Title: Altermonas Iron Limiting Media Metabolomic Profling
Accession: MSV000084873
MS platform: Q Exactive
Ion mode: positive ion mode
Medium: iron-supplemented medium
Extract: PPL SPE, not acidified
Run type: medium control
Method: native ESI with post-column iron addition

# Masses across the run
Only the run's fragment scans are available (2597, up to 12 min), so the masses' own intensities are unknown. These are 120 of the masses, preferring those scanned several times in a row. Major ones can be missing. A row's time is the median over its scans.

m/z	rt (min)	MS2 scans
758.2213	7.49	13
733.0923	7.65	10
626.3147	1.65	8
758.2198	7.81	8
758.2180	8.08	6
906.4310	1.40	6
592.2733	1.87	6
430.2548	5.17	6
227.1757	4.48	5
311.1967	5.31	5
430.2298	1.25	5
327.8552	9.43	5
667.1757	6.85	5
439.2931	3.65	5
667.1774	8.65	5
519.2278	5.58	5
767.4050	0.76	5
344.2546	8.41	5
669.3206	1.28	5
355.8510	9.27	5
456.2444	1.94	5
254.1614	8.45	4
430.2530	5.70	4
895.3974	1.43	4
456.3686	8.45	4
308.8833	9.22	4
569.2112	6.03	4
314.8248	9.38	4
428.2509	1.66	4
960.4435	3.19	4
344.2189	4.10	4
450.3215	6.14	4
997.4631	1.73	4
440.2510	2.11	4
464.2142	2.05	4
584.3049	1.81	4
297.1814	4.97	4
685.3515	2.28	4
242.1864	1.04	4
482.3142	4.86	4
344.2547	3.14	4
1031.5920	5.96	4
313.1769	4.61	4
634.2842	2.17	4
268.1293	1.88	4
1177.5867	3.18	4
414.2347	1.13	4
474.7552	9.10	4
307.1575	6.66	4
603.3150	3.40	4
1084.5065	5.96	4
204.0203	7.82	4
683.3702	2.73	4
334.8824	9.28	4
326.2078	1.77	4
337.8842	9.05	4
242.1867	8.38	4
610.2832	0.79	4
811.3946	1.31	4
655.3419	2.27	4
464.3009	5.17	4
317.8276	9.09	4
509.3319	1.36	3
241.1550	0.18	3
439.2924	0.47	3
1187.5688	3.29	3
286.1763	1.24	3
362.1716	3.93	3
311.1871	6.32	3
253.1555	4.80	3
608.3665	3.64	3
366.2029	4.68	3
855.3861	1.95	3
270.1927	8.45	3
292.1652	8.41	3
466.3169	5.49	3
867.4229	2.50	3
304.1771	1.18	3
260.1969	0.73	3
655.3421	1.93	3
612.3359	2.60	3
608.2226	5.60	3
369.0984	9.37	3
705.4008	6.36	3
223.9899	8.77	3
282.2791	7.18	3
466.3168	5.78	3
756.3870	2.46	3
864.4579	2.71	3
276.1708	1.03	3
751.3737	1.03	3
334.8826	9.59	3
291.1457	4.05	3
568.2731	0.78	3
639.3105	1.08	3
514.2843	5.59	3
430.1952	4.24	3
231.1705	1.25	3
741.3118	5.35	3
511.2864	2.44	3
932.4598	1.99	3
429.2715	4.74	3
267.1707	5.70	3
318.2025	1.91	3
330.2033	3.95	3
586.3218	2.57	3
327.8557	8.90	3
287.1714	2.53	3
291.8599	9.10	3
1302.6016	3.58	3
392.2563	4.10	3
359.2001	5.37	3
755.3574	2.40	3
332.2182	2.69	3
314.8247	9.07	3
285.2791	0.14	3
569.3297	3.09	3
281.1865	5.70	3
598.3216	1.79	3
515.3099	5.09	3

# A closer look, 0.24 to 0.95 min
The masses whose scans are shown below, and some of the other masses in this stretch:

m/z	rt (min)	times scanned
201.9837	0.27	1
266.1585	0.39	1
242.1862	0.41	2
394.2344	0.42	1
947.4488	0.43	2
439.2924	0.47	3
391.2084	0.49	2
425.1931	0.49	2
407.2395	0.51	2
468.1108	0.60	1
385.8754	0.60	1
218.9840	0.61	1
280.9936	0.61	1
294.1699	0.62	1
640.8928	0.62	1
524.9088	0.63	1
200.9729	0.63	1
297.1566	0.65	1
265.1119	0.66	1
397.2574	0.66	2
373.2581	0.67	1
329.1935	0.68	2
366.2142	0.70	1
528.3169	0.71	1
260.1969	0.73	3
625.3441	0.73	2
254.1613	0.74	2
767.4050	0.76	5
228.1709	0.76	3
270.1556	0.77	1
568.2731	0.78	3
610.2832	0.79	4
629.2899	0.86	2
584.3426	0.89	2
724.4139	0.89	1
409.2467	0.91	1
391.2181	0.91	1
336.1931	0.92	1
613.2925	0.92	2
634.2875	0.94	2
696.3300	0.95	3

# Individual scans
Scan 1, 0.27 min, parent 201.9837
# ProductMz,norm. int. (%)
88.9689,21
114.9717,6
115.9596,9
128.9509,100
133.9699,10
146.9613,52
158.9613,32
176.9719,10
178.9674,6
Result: Reads as inorganic or metal-containing ion. Estimated probability 0.80.

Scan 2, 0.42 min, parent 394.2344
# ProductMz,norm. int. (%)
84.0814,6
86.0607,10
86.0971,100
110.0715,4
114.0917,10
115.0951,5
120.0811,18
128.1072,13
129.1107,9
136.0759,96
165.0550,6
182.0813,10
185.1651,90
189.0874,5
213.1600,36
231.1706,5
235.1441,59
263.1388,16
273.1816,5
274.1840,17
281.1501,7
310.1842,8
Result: Candidate ion formulas, none certain: C20H32N3O5+, score 0.49. Low-mass fragments fit 136.0759 C8H10NO+, 128.1072 C7H14NO+, 120.0811 C8H10N+, 114.0917 C6H12NO+, 86.0971 C5H12N+, 86.0607 C4H8NO+, 84.0814 C5H10N+. Commonly read as 136.0759 (tyrosine immonium), 120.0811 (phenylalanine immonium), 86.0971 (leucine or isoleucine immonium), though other structures fit.

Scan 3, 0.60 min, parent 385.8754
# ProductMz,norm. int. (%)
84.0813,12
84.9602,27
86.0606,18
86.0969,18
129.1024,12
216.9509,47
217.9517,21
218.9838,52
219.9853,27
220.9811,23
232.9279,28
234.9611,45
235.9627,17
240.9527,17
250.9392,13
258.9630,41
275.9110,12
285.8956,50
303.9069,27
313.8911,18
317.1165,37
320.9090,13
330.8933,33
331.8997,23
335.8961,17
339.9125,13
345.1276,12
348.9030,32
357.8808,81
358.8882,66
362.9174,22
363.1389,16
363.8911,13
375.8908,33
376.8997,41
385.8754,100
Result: Mass differences fit CO to 357.8808. Low-mass fragments fit 129.1024 C6H13N2O+, 86.0969 C5H12N+, 86.0606 C4H8NO+, 84.0813 C5H10N+. Commonly read as 86.0969 (leucine or isoleucine immonium), 84.0813 (lysine or pipecolate immonium), though other structures fit.

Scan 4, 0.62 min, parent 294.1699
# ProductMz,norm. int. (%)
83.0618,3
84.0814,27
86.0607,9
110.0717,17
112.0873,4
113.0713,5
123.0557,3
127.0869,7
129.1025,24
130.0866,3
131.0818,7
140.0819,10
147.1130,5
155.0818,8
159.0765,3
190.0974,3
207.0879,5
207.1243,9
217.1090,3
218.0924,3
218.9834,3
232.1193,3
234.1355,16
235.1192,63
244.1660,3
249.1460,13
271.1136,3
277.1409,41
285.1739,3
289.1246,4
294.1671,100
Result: C12H20N7O2+; most likely C12H19N7O2 as [M+H]+. No structure assigned. Estimated probability 0.71.
Annotated peaks:
84.0814 C5H10N+
86.0607 C4H8NO+
110.0717 C5H8N3+
112.0873 C5H10N3+
113.0713 C5H9N2O+
123.0557 C6H7N2O+
127.0869 C6H11N2O+
129.1025 C6H13N2O+
130.0866 C6H12NO2+
131.0818 C5H11N2O2+
140.0819 C6H10N3O+
147.1130 C6H15N2O2+
155.0818 C7H11N2O2+
190.0974 C10H12N3O+
207.0879 C9H11N4O2+ (C3H9N3 lost)
207.1243 C10H15N4O+ (C2H5N3O lost)
217.1090 C11H13N4O+ (CH7N3O lost)
232.1193 C11H14N5O+ (CH6N2O lost)
234.1355 C11H16N5O+ (CH4N2O lost)
235.1192 C11H15N4O2+ (CH5N3 lost)
249.1460 C11H17N6O+ (CH3NO lost)
277.1409 C12H17N6O2+ (NH3 lost)
294.1671 C12H20N7O2+ precursor

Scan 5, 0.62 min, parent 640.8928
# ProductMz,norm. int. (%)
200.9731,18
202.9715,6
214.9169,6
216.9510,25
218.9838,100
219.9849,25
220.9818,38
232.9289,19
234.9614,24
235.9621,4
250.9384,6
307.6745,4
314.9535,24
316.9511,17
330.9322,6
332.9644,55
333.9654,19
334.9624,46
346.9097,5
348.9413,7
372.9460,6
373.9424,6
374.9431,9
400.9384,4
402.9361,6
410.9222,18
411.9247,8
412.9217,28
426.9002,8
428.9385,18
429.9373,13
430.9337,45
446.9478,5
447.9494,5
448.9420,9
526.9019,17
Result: Reads as inorganic or metal-containing ion. Estimated probability 0.65.

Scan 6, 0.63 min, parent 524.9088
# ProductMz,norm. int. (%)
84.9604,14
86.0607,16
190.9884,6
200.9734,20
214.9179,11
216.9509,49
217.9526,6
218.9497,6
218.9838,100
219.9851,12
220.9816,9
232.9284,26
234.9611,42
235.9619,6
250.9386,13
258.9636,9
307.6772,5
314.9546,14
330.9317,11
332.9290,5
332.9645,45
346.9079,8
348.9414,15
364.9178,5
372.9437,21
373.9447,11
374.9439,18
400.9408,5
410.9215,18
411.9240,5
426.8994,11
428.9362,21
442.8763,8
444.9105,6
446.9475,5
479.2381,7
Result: Reads as inorganic or metal-containing ion. Estimated probability 0.65.

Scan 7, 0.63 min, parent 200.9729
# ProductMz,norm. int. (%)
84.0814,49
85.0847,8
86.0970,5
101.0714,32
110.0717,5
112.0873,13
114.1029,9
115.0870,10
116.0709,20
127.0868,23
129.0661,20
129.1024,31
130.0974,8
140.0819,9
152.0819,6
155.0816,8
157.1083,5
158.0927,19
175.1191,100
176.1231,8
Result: No confident match or formula.

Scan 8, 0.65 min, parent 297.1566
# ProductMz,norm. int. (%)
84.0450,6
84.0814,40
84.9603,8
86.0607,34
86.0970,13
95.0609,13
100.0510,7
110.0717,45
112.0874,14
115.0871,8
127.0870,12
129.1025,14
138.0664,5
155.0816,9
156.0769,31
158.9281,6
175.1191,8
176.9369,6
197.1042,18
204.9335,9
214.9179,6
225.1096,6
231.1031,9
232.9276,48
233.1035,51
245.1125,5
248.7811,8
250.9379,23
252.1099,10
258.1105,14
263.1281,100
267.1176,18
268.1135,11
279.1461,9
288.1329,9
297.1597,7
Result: Low-mass fragments fit 156.0769 C6H10N3O2+, 155.0816 C7H11N2O2+, 138.0664 C6H8N3O+, 129.1025 C6H13N2O+, 127.0870 C6H11N2O+, 115.0871 C5H11N2O+, 95.0609 C5H7N2+, 86.0970 C5H12N+, 86.0607 C4H8NO+, 84.0814 C5H10N+, 84.0450 C4H6NO+. Commonly read as 84.0814 (lysine or pipecolate immonium), though other structures fit.

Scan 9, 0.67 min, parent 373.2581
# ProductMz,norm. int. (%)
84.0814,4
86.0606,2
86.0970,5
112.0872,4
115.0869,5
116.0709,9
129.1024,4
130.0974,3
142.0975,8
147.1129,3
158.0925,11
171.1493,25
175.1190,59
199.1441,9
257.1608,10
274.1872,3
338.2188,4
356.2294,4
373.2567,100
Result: Candidate ion formulas, none certain: C19H34N4NaO2+, score 0.09. Low-mass fragments fit 171.1493 C9H19N2O+, 158.0925 C6H12N3O2+, 147.1129 C6H15N2O2+, 142.0975 C6H12N3O+, 130.0974 C5H12N3O+, 129.1024 C6H13N2O+, 116.0709 C5H10NO2+, 115.0869 C5H11N2O+, 112.0872 C5H10N3+, 86.0970 C5H12N+, 84.0814 C5H10N+.

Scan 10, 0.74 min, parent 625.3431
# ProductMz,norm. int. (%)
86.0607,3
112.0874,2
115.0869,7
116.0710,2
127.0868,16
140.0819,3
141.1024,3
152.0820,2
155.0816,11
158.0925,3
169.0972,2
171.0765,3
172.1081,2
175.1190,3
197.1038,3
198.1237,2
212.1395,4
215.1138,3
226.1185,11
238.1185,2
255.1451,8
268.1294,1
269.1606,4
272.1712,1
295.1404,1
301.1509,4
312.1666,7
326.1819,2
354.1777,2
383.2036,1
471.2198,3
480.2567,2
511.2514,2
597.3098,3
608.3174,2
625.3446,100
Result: Candidate ion formulas, none certain: C30H49N4O10+, score 0.21; C34H49N4O5S+, score 0.09. Mass differences fit NH3 to 608.3174. Low-mass fragments fit 172.1081 C7H14N3O2+, 171.0765 C7H11N2O3+, 169.0972 C8H13N2O2+, 158.0925 C6H12N3O2+, 155.0816 C7H11N2O2+, 152.0820 C7H10N3O+, 141.1024 C7H13N2O+, 140.0819 C6H10N3O+, 127.0868 C6H11N2O+, 116.0710 C5H10NO2+, 115.0869 C5H11N2O+, 86.0607 C4H8NO+.

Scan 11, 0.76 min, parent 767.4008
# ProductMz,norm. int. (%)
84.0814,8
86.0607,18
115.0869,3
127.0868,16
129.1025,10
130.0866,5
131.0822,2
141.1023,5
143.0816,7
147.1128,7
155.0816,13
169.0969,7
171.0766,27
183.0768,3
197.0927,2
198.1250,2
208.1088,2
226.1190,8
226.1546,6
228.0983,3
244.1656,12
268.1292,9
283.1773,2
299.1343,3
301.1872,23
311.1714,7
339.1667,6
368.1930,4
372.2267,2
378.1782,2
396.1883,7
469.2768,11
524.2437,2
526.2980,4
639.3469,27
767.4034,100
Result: Tentative composition C33H55N10O11+. Estimated probability 0.57.
Annotated peaks:
84.0814 C5H10N+
86.0607 C4H8NO+
115.0869 C5H11N2O+
127.0868 C6H11N2O+
129.1025 C6H13N2O+
130.0866 C6H12NO2+
131.0822 C5H11N2O2+
141.1023 C7H13N2O+
143.0816 C6H11N2O2+
147.1128 C6H15N2O2+
155.0816 C7H11N2O2+
169.0969 C8H13N2O2+
171.0766 C7H11N2O3+
183.0768 C8H11N2O3+
197.0927 C9H13N2O3+
208.1088 C10H14N3O2+
226.1190 C10H16N3O3+
226.1546 C11H20N3O2+
228.0983 C9H14N3O4+
244.1656 C11H22N3O3+
268.1292 C12H18N3O4+
283.1773 C13H23N4O3+
301.1872 C13H25N4O4+
372.2267 C17H26N9O+
524.2437 C17H34N9O10+
767.4034 C33H55N10O11+ precursor

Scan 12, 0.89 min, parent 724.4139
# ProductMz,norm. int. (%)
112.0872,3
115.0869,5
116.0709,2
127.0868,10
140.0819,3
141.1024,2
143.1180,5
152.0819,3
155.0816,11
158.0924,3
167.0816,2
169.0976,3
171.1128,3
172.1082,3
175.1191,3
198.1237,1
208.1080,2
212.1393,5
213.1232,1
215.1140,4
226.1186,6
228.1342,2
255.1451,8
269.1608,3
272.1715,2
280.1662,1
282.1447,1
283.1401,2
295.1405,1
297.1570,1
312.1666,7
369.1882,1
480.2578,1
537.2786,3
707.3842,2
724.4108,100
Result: Candidate ion formulas, none certain: C35H58N5O11+, score 0.34. Low-mass fragments fit 172.1082 C7H14N3O2+, 169.0976 C8H13N2O2+, 167.0816 C8H11N2O2+, 158.0924 C6H12N3O2+, 155.0816 C7H11N2O2+, 152.0819 C7H10N3O+, 143.1180 C7H15N2O+, 141.1024 C7H13N2O+, 140.0819 C6H10N3O+, 127.0868 C6H11N2O+, 116.0709 C5H10NO2+, 115.0869 C5H11N2O+, 112.0872 C5H10N3+.

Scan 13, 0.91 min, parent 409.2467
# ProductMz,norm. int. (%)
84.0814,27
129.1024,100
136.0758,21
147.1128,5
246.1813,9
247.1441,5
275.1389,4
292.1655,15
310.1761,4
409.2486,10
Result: Tentatively Tyr-Lys-Val, CC(C)C(NC(=O)C(CCCCN)NC(=O)C(N)Cc1ccc(O)cc1)C(=O)O or a related isomer (C20H32N4O5, [M+H]+). Estimated probability 0.52. Likely class: Polypeptides.
Annotated peaks:
84.0814 C5H10N+
129.1024 C6H13N2O+
136.0758 C8H10NO+
147.1128 C6H15N2O2+
246.1813 C11H24N3O3+
247.1441 C14H19N2O2+
275.1389 C15H19N2O3+
292.1655 C15H22N3O3+
310.1761 C15H24N3O4+ (C5H9NO lost)
409.2486 C20H33N4O5+ precursor

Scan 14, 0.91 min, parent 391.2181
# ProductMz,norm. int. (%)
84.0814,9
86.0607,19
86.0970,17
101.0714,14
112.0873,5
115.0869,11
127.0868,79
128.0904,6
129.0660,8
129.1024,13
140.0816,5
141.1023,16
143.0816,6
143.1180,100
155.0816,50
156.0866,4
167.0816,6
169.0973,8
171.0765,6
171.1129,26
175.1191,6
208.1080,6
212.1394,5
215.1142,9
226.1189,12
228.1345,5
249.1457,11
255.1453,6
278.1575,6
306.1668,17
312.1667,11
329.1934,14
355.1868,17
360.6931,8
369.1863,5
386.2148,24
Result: Low-mass fragments fit 171.1129 C8H15N2O2+, 171.0765 C7H11N2O3+, 169.0973 C8H13N2O2+, 167.0816 C8H11N2O2+, 155.0816 C7H11N2O2+, 143.1180 C7H15N2O+, 143.0816 C6H11N2O2+, 141.1023 C7H13N2O+, 129.1024 C6H13N2O+, 129.0660 C5H9N2O2+, 127.0868 C6H11N2O+, 115.0869 C5H11N2O+, 112.0873 C5H10N3+, 101.0714 C4H9N2O+, 86.0970 C5H12N+, 86.0607 C4H8NO+, 84.0814 C5H10N+. Commonly read as 86.0970 (leucine or isoleucine immonium), though other structures fit.

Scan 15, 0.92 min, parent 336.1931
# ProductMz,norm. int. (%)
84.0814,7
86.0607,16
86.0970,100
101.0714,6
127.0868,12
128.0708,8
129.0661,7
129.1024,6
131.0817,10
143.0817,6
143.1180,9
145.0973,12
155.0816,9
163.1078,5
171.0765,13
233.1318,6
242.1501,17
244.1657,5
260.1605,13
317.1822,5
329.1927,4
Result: Low-mass fragments fit 171.0765 C7H11N2O3+, 163.1078 C6H15N2O3+, 155.0816 C7H11N2O2+, 145.0973 C6H13N2O2+, 143.1180 C7H15N2O+, 143.0817 C6H11N2O2+, 131.0817 C5H11N2O2+, 129.1024 C6H13N2O+, 129.0661 C5H9N2O2+, 128.0708 C6H10NO2+, 127.0868 C6H11N2O+, 101.0714 C4H9N2O+, 86.0970 C5H12N+, 86.0607 C4H8NO+, 84.0814 C5H10N+. Commonly read as 86.0970 (leucine or isoleucine immonium), though other structures fit.

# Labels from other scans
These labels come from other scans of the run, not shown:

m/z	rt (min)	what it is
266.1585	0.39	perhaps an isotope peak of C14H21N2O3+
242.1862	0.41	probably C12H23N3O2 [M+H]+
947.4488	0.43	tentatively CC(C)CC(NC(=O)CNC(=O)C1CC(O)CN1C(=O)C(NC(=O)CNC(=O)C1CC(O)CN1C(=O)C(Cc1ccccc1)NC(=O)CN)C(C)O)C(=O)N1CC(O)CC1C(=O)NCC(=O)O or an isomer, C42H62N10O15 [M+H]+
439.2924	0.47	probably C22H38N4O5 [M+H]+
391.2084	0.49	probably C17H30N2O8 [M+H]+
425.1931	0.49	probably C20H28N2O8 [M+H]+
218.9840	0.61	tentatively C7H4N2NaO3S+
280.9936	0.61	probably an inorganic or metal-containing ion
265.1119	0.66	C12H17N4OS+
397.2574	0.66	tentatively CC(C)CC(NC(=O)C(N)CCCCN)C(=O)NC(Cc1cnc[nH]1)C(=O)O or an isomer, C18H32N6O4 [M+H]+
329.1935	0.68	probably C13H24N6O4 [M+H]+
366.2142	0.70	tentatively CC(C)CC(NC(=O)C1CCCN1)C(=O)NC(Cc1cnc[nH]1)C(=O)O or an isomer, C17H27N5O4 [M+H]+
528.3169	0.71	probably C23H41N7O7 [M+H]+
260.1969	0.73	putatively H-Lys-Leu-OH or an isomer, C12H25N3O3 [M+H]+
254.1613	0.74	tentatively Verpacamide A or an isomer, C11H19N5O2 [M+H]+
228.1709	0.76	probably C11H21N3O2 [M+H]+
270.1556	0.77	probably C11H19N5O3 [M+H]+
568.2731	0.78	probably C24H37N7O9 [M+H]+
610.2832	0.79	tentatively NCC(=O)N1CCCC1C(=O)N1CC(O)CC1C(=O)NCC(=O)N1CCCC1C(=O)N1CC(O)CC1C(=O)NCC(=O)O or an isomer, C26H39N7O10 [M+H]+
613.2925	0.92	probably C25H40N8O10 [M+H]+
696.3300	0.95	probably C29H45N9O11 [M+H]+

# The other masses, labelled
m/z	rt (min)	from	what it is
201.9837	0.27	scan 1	probably an inorganic or metal-containing ion
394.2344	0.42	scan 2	unlabelled
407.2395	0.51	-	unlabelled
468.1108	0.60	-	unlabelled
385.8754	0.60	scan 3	unlabelled
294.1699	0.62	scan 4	probably C12H19N7O2 [M+H]+
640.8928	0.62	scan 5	probably an inorganic or metal-containing ion
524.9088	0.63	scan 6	probably an inorganic or metal-containing ion
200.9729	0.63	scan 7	unlabelled
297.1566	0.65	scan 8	unlabelled
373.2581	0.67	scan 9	unlabelled
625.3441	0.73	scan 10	unlabelled
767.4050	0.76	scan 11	tentatively C33H55N10O11+
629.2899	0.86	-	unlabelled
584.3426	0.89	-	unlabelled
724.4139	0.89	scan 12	unlabelled
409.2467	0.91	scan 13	tentatively Tyr-Lys-Val or an isomer, C20H32N4O5 [M+H]+
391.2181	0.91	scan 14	unlabelled
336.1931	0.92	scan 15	unlabelled
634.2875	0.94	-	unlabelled